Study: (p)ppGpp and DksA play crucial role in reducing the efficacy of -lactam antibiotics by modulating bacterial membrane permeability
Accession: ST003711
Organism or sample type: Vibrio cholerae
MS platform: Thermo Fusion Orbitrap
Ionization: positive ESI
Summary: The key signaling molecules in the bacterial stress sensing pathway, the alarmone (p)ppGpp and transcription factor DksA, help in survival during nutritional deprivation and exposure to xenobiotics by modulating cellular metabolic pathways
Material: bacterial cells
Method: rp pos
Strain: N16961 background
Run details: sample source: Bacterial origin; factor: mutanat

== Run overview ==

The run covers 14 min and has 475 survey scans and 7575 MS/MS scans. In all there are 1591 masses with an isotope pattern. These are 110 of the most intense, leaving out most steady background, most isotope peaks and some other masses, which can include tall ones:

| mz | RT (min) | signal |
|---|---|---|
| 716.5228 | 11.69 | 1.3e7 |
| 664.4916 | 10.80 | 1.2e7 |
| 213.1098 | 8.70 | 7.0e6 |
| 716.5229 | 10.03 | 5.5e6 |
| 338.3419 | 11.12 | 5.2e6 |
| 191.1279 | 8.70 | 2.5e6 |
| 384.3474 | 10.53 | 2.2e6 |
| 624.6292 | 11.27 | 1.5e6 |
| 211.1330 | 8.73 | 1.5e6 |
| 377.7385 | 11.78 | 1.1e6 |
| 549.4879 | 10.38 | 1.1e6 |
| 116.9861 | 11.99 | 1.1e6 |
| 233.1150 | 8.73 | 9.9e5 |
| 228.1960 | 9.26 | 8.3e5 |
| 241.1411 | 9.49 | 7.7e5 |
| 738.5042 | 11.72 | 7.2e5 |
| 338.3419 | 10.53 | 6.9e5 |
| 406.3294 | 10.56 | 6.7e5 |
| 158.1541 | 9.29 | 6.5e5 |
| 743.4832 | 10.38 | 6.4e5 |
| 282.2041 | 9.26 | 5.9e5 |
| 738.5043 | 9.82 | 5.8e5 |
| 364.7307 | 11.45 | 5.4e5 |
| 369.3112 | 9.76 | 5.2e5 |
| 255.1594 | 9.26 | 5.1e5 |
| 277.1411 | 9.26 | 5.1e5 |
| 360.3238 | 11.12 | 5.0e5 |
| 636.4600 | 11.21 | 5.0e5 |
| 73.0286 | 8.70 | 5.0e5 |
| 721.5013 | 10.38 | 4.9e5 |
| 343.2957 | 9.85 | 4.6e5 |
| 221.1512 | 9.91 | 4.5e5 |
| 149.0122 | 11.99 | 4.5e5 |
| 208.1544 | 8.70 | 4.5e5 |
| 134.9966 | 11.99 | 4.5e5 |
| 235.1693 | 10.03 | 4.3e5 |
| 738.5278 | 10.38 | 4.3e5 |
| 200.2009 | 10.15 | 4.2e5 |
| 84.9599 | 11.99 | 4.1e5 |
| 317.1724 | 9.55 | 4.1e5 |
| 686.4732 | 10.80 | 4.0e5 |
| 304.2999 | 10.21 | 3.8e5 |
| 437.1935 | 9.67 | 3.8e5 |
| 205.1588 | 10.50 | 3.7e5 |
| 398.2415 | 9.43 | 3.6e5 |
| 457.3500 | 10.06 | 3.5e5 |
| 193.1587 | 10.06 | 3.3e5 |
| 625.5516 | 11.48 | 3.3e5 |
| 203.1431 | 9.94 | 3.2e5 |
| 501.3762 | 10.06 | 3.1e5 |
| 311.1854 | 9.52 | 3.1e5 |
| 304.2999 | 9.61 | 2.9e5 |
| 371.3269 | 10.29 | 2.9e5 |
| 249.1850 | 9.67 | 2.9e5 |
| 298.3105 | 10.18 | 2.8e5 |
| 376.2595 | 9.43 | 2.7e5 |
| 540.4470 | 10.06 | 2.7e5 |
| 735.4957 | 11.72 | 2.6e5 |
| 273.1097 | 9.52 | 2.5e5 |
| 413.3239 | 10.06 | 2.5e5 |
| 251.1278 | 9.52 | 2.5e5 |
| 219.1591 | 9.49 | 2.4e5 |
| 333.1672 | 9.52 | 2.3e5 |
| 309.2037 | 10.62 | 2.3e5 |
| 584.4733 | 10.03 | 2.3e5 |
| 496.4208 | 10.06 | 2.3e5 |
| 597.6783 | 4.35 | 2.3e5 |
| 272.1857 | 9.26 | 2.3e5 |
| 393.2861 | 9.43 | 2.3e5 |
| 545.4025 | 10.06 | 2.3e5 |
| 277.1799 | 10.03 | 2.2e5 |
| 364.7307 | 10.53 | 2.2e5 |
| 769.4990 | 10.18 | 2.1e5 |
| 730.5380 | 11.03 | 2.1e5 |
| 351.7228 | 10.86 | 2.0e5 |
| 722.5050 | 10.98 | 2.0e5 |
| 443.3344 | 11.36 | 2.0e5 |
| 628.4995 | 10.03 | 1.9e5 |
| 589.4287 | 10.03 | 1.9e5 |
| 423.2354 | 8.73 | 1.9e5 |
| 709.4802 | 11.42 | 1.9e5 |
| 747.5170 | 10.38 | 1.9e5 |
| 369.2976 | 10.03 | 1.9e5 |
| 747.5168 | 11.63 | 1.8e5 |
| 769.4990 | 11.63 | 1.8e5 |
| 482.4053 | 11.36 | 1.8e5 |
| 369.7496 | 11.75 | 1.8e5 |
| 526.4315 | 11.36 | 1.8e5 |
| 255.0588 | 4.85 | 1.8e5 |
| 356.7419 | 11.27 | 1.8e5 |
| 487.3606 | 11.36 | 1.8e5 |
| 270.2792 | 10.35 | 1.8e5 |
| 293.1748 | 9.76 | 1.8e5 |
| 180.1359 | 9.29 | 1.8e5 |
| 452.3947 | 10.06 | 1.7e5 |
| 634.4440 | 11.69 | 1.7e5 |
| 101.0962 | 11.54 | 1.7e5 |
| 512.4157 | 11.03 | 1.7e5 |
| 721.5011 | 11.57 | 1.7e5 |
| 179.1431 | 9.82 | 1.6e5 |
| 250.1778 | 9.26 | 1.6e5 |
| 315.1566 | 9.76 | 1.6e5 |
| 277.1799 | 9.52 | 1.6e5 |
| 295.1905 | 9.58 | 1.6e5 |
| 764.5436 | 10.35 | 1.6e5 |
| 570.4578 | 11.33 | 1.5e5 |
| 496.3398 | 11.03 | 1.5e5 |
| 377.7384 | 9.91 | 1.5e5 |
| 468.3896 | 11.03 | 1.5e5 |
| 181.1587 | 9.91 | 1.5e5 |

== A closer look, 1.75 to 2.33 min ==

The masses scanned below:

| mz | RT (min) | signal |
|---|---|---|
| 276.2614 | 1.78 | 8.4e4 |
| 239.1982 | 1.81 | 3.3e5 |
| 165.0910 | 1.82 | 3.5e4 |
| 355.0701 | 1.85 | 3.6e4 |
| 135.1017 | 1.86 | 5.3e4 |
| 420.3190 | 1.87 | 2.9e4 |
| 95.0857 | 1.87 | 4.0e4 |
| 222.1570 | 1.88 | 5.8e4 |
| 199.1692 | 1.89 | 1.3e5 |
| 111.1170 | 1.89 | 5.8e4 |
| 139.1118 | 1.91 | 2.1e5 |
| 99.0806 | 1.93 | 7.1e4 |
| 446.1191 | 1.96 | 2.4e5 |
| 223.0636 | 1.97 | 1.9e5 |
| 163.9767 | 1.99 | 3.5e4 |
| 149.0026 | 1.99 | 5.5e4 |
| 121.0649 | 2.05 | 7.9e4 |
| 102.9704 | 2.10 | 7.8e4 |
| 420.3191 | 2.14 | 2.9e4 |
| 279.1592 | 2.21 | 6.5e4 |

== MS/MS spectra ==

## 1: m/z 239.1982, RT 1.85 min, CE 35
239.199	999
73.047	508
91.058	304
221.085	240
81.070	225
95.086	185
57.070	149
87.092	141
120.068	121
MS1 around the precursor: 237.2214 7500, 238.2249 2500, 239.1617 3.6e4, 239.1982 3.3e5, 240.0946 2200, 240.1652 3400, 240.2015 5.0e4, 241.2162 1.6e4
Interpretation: Likely siloxane background ion.

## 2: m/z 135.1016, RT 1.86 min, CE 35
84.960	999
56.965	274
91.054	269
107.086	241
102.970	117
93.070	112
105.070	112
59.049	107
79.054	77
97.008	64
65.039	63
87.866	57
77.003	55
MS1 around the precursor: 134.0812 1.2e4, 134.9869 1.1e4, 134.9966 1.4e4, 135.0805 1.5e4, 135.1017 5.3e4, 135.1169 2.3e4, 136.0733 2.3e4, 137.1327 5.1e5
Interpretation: Ion formula probably C6H15O3+. Some main peaks are unassigned, so the spectrum may be mixed. The spectrum may be mixed.

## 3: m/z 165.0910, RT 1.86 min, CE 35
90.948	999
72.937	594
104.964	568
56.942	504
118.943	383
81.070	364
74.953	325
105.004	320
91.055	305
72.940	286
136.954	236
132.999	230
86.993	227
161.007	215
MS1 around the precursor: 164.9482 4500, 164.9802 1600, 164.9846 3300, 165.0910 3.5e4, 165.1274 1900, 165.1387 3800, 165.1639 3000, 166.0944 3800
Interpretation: Ion formula probably C10H13O2+. Some main peaks are unassigned, so the spectrum may be mixed.

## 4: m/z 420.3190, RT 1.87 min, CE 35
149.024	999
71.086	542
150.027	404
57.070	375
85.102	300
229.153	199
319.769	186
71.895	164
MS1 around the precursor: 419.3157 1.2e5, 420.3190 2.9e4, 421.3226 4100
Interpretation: Tentatively Diisononyl phthalate, CC(C)CCCCCCOC(=O)c1ccccc1C(=O)OCCCCCCC(C)C or a related isomer (C26H42O4, [M+H]+). What was isolated is the M+1 isotope of that ion.

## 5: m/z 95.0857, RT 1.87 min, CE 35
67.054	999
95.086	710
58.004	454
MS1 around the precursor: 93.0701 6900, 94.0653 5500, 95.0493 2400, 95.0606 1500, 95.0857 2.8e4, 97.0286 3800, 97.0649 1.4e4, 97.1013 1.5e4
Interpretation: The ion is C7H11+. A better scan would help confirm this.
Annotated peaks:
  m/z 95.086 C7H11+ (precursor)
  m/z 67.054 C5H7+ (loss of C2H4)

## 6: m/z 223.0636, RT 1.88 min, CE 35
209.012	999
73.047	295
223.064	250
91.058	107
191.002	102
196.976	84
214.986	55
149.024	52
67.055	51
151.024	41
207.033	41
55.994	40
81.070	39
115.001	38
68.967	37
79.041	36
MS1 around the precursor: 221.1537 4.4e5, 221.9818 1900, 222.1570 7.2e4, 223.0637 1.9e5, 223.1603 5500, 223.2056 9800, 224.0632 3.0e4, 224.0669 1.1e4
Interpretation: Likely metal adduct ion.

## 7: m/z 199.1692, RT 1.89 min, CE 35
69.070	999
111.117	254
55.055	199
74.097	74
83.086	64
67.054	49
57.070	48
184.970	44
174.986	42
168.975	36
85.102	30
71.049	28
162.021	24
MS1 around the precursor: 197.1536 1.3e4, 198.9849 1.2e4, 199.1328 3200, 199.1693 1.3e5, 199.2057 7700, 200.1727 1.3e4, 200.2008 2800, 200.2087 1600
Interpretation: Likely formula C12H22O2 ([M+H]+, ion C12H23O2+).
Annotated peaks:
  m/z 111.117 C8H15+ (loss of C4H8O2)
  m/z 83.086 C6H11+
  m/z 69.070 C5H9+
  m/z 67.054 C5H7+
  m/z 57.070 C4H9+
  m/z 55.055 C4H7+

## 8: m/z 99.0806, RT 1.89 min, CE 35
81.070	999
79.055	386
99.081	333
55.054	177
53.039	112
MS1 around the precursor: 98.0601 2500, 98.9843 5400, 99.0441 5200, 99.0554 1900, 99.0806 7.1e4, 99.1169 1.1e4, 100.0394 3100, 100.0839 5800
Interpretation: Likely formula C6H10O ([M+H]+, ion C6H11O+).
Annotated peaks:
  m/z 99.081 C6H11O+ (precursor)
  m/z 81.070 C6H9+ (loss of H2O)
  m/z 55.054 C4H7+ (loss of C2H4O)
  m/z 53.039 C4H5+ (loss of C2H6O)
Ranked candidates for C6H10O [M+H]+:
  0.21 Cyclohexanone, O=C1CCCCC1
  0.08 3-methylcyclopentanone, CC1CCC(=O)C1
  0.07 4-hexen-3-one, CC=CC(=O)CC
  0.64 none of these

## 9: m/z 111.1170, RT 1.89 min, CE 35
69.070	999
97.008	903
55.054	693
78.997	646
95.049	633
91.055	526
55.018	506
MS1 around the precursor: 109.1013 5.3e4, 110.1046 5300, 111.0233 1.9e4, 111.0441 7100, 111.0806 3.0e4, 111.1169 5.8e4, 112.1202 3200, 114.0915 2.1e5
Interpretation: The ion is C8H15+.

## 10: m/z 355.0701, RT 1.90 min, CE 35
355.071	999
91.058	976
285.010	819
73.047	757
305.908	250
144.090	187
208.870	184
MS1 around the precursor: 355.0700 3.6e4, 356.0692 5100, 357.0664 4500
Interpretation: Likely siloxane background ion.

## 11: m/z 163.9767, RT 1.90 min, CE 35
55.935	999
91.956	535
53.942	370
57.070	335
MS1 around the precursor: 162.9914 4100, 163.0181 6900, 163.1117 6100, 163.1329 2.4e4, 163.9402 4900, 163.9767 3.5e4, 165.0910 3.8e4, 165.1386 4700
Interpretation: Likely inorganic or metal-containing ion.

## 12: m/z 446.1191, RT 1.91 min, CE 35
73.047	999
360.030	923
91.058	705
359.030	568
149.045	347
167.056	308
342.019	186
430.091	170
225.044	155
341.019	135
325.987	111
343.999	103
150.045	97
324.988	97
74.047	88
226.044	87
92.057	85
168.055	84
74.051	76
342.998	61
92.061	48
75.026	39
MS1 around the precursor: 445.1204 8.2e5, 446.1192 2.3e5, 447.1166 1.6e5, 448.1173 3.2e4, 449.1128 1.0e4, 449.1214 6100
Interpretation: Likely siloxane background ion.

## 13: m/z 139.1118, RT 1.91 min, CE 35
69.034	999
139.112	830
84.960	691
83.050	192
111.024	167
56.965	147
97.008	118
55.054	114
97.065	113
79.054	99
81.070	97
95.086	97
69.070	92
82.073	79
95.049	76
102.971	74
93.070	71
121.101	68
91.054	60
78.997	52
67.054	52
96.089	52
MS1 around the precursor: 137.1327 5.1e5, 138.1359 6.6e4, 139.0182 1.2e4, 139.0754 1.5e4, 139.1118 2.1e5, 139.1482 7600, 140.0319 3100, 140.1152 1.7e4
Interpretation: Likely formula C9H14O ([M+H]+, ion C9H15O+). Class: Organooxygen compounds.
Annotated peaks:
  m/z 139.112 C9H15O+ (precursor)
  m/z 121.101 C9H13+ (loss of H2O)
  m/z 97.065 C6H9O+ (loss of C3H6)
  m/z 95.086 C7H11+ (loss of C2H4O)
  m/z 95.049 C6H7O+ (loss of C3H8)
  m/z 93.070 C7H9+ (loss of C2H6O)
  m/z 91.054 C7H7+
  m/z 83.050 C5H7O+ (loss of C4H8)
  m/z 81.070 C6H9+ (loss of C3H6O)
  m/z 79.054 C6H7+ (loss of C3H8O)
  m/z 69.070 C5H9+ (loss of C4H6O)
  m/z 69.034 C4H5O+ (loss of C5H10)
  m/z 67.054 C5H7+ (loss of C4H8O)
  m/z 55.054 C4H7+ (loss of C5H8O)
Ranked candidates for C9H14O [M+H]+:
  0.49 Isophorone, CC1=CC(=O)CC(C)(C)C1
  0.09 3,4,5-trimethylcyclohex-2-en-1-one, CC1=CC(=O)CC(C)C1C
  0.05 3,5-dimethylcyclohept-2-en-1-one, CC1=CC(=O)CCC(C)C1
  0.05 5-ethyl-3-methylcyclohex-2-en-1-one, CCC1CC(=O)C=C(C)C1
  0.32 none of these

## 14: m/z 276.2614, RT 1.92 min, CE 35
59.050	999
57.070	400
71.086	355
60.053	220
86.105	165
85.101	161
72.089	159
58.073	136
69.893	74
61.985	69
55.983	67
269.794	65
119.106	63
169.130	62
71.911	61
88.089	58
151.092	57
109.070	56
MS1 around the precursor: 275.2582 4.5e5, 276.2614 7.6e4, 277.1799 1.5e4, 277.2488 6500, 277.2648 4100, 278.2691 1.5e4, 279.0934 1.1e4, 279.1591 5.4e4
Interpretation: Likely formula C16H34O3 ([M+H]+, ion C16H35O3+). What was isolated is the M+1 isotope of that ion.

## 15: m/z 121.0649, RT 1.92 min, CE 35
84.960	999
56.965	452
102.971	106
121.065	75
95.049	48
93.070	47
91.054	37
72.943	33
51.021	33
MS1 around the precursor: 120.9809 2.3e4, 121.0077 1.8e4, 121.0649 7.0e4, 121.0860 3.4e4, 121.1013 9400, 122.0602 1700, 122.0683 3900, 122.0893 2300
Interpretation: Ion formula probably C8H9O+. This spectrum alone may not be enough to confirm it. Some main peaks are unassigned, so the spectrum may be mixed. The spectrum may be mixed.

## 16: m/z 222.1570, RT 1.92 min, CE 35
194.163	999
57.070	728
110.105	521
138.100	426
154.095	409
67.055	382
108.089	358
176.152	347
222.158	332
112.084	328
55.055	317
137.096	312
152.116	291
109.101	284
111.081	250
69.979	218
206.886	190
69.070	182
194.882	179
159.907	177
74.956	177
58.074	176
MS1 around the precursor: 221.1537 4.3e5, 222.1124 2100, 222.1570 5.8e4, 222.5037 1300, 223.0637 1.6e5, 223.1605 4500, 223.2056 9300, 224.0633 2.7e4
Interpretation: The ion is C14H21O2+. What was isolated is the M+1 isotope of that ion.

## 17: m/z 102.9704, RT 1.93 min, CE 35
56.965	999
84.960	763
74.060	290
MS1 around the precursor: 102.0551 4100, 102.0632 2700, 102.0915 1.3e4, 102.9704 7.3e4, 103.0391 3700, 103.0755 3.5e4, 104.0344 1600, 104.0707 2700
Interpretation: Likely inorganic or metal-containing ion. A better scan would help confirm this.

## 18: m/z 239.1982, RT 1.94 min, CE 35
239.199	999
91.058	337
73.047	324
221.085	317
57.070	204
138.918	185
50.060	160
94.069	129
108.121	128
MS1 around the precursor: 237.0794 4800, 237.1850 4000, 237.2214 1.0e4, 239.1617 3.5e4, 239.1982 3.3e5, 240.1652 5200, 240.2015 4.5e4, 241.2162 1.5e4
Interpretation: Likely siloxane background ion.

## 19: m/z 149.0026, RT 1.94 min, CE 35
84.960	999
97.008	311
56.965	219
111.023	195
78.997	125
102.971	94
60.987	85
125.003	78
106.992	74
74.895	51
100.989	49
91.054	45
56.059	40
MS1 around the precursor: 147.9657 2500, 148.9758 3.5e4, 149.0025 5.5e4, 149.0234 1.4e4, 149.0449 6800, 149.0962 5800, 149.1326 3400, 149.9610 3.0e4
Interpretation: Probably not a sample metabolite as such: calcium adduct ion, CaC5H5N2O+. The spectrum may be mixed.

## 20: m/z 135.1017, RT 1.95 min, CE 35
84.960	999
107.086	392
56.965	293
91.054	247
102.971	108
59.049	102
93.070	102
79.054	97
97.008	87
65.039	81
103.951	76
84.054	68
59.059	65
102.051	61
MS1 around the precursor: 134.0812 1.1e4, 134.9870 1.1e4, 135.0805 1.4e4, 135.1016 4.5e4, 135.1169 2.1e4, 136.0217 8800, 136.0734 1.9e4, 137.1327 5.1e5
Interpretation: Ion formula probably C6H15O3+. Some main peaks are unassigned, so the spectrum may be mixed. The spectrum may be mixed.

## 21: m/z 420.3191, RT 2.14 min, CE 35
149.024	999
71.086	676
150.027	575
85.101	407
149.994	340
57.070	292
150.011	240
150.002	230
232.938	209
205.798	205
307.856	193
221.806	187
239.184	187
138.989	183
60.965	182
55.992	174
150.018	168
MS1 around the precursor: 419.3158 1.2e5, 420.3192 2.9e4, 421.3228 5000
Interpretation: The ion is C26H43O4+. What was isolated is the M+1 isotope of that ion.

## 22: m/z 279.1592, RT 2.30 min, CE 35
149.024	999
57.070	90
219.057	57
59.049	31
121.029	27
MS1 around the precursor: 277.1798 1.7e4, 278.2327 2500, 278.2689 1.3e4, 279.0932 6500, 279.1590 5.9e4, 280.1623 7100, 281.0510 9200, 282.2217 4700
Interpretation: [M+H]+ of C16H22O4; probably Dibutyl phthalate, CCCCOC(=O)c1ccccc1C(=O)OCCCC or a near isomer. Class: Benzene and substituted derivatives.
Annotated peaks:
  m/z 149.024 C8H5O3+
  m/z 57.070 C4H9+

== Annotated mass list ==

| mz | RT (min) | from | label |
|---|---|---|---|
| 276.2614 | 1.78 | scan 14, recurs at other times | perhaps an isotope peak of C16H35O3+ (perhaps background, or a peak's tail) |
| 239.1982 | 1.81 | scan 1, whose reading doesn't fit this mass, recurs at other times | unassigned (perhaps background, or a peak's tail) |
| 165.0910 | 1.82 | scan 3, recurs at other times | tentatively C10H13O2+ (the spectrum may be mixed) (perhaps background, or a peak's tail) |
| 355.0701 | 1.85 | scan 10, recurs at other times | probably a siloxane background ion (perhaps background, or a peak's tail) |
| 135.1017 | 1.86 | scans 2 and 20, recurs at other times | tentatively C6H15O3+ (the spectrum may be mixed) (perhaps background, or a peak's tail) |
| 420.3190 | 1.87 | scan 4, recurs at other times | perhaps an isotope peak of C26H43O4+ (perhaps background, or a peak's tail) |
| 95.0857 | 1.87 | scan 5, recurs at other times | probably C7H11+ (perhaps background, or a peak's tail) |
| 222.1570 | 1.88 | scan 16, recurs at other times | perhaps an isotope peak of C14H21O2+ (perhaps background, or a peak's tail) |
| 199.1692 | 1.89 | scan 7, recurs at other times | probably C12H22O2 [M+H]+ (perhaps background, or a peak's tail) |
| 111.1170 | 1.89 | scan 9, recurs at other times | probably C8H15+ (perhaps background, or a peak's tail) |
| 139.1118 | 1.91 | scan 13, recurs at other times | probably C9H14O [M+H]+ (perhaps background, or a peak's tail) |
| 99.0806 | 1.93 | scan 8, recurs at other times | probably C6H10O [M+H]+ (perhaps background, or a peak's tail) |
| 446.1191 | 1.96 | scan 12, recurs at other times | probably a siloxane background ion (perhaps background, or a peak's tail) |
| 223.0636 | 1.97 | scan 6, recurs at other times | probably a metal adduct ion (perhaps background, or a peak's tail) |
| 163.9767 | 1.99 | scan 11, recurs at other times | probably an inorganic or metal-containing ion (perhaps background, or a peak's tail) |
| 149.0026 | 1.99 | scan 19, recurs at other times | probably a calcium adduct ion (perhaps background, or a peak's tail) |
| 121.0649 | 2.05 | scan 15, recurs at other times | tentatively C8H9O+ (the spectrum may be mixed) (perhaps background, or a peak's tail) |
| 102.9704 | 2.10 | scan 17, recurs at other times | probably an inorganic or metal-containing ion (perhaps background, or a peak's tail) |
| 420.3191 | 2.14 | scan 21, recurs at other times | perhaps an isotope peak of C26H43O4+ (perhaps background, or a peak's tail) |
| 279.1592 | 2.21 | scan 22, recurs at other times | likely Dibutyl phthalate or an isomer, C16H22O4 [M+H]+, usually a lab contaminant (perhaps background, or a peak's tail) |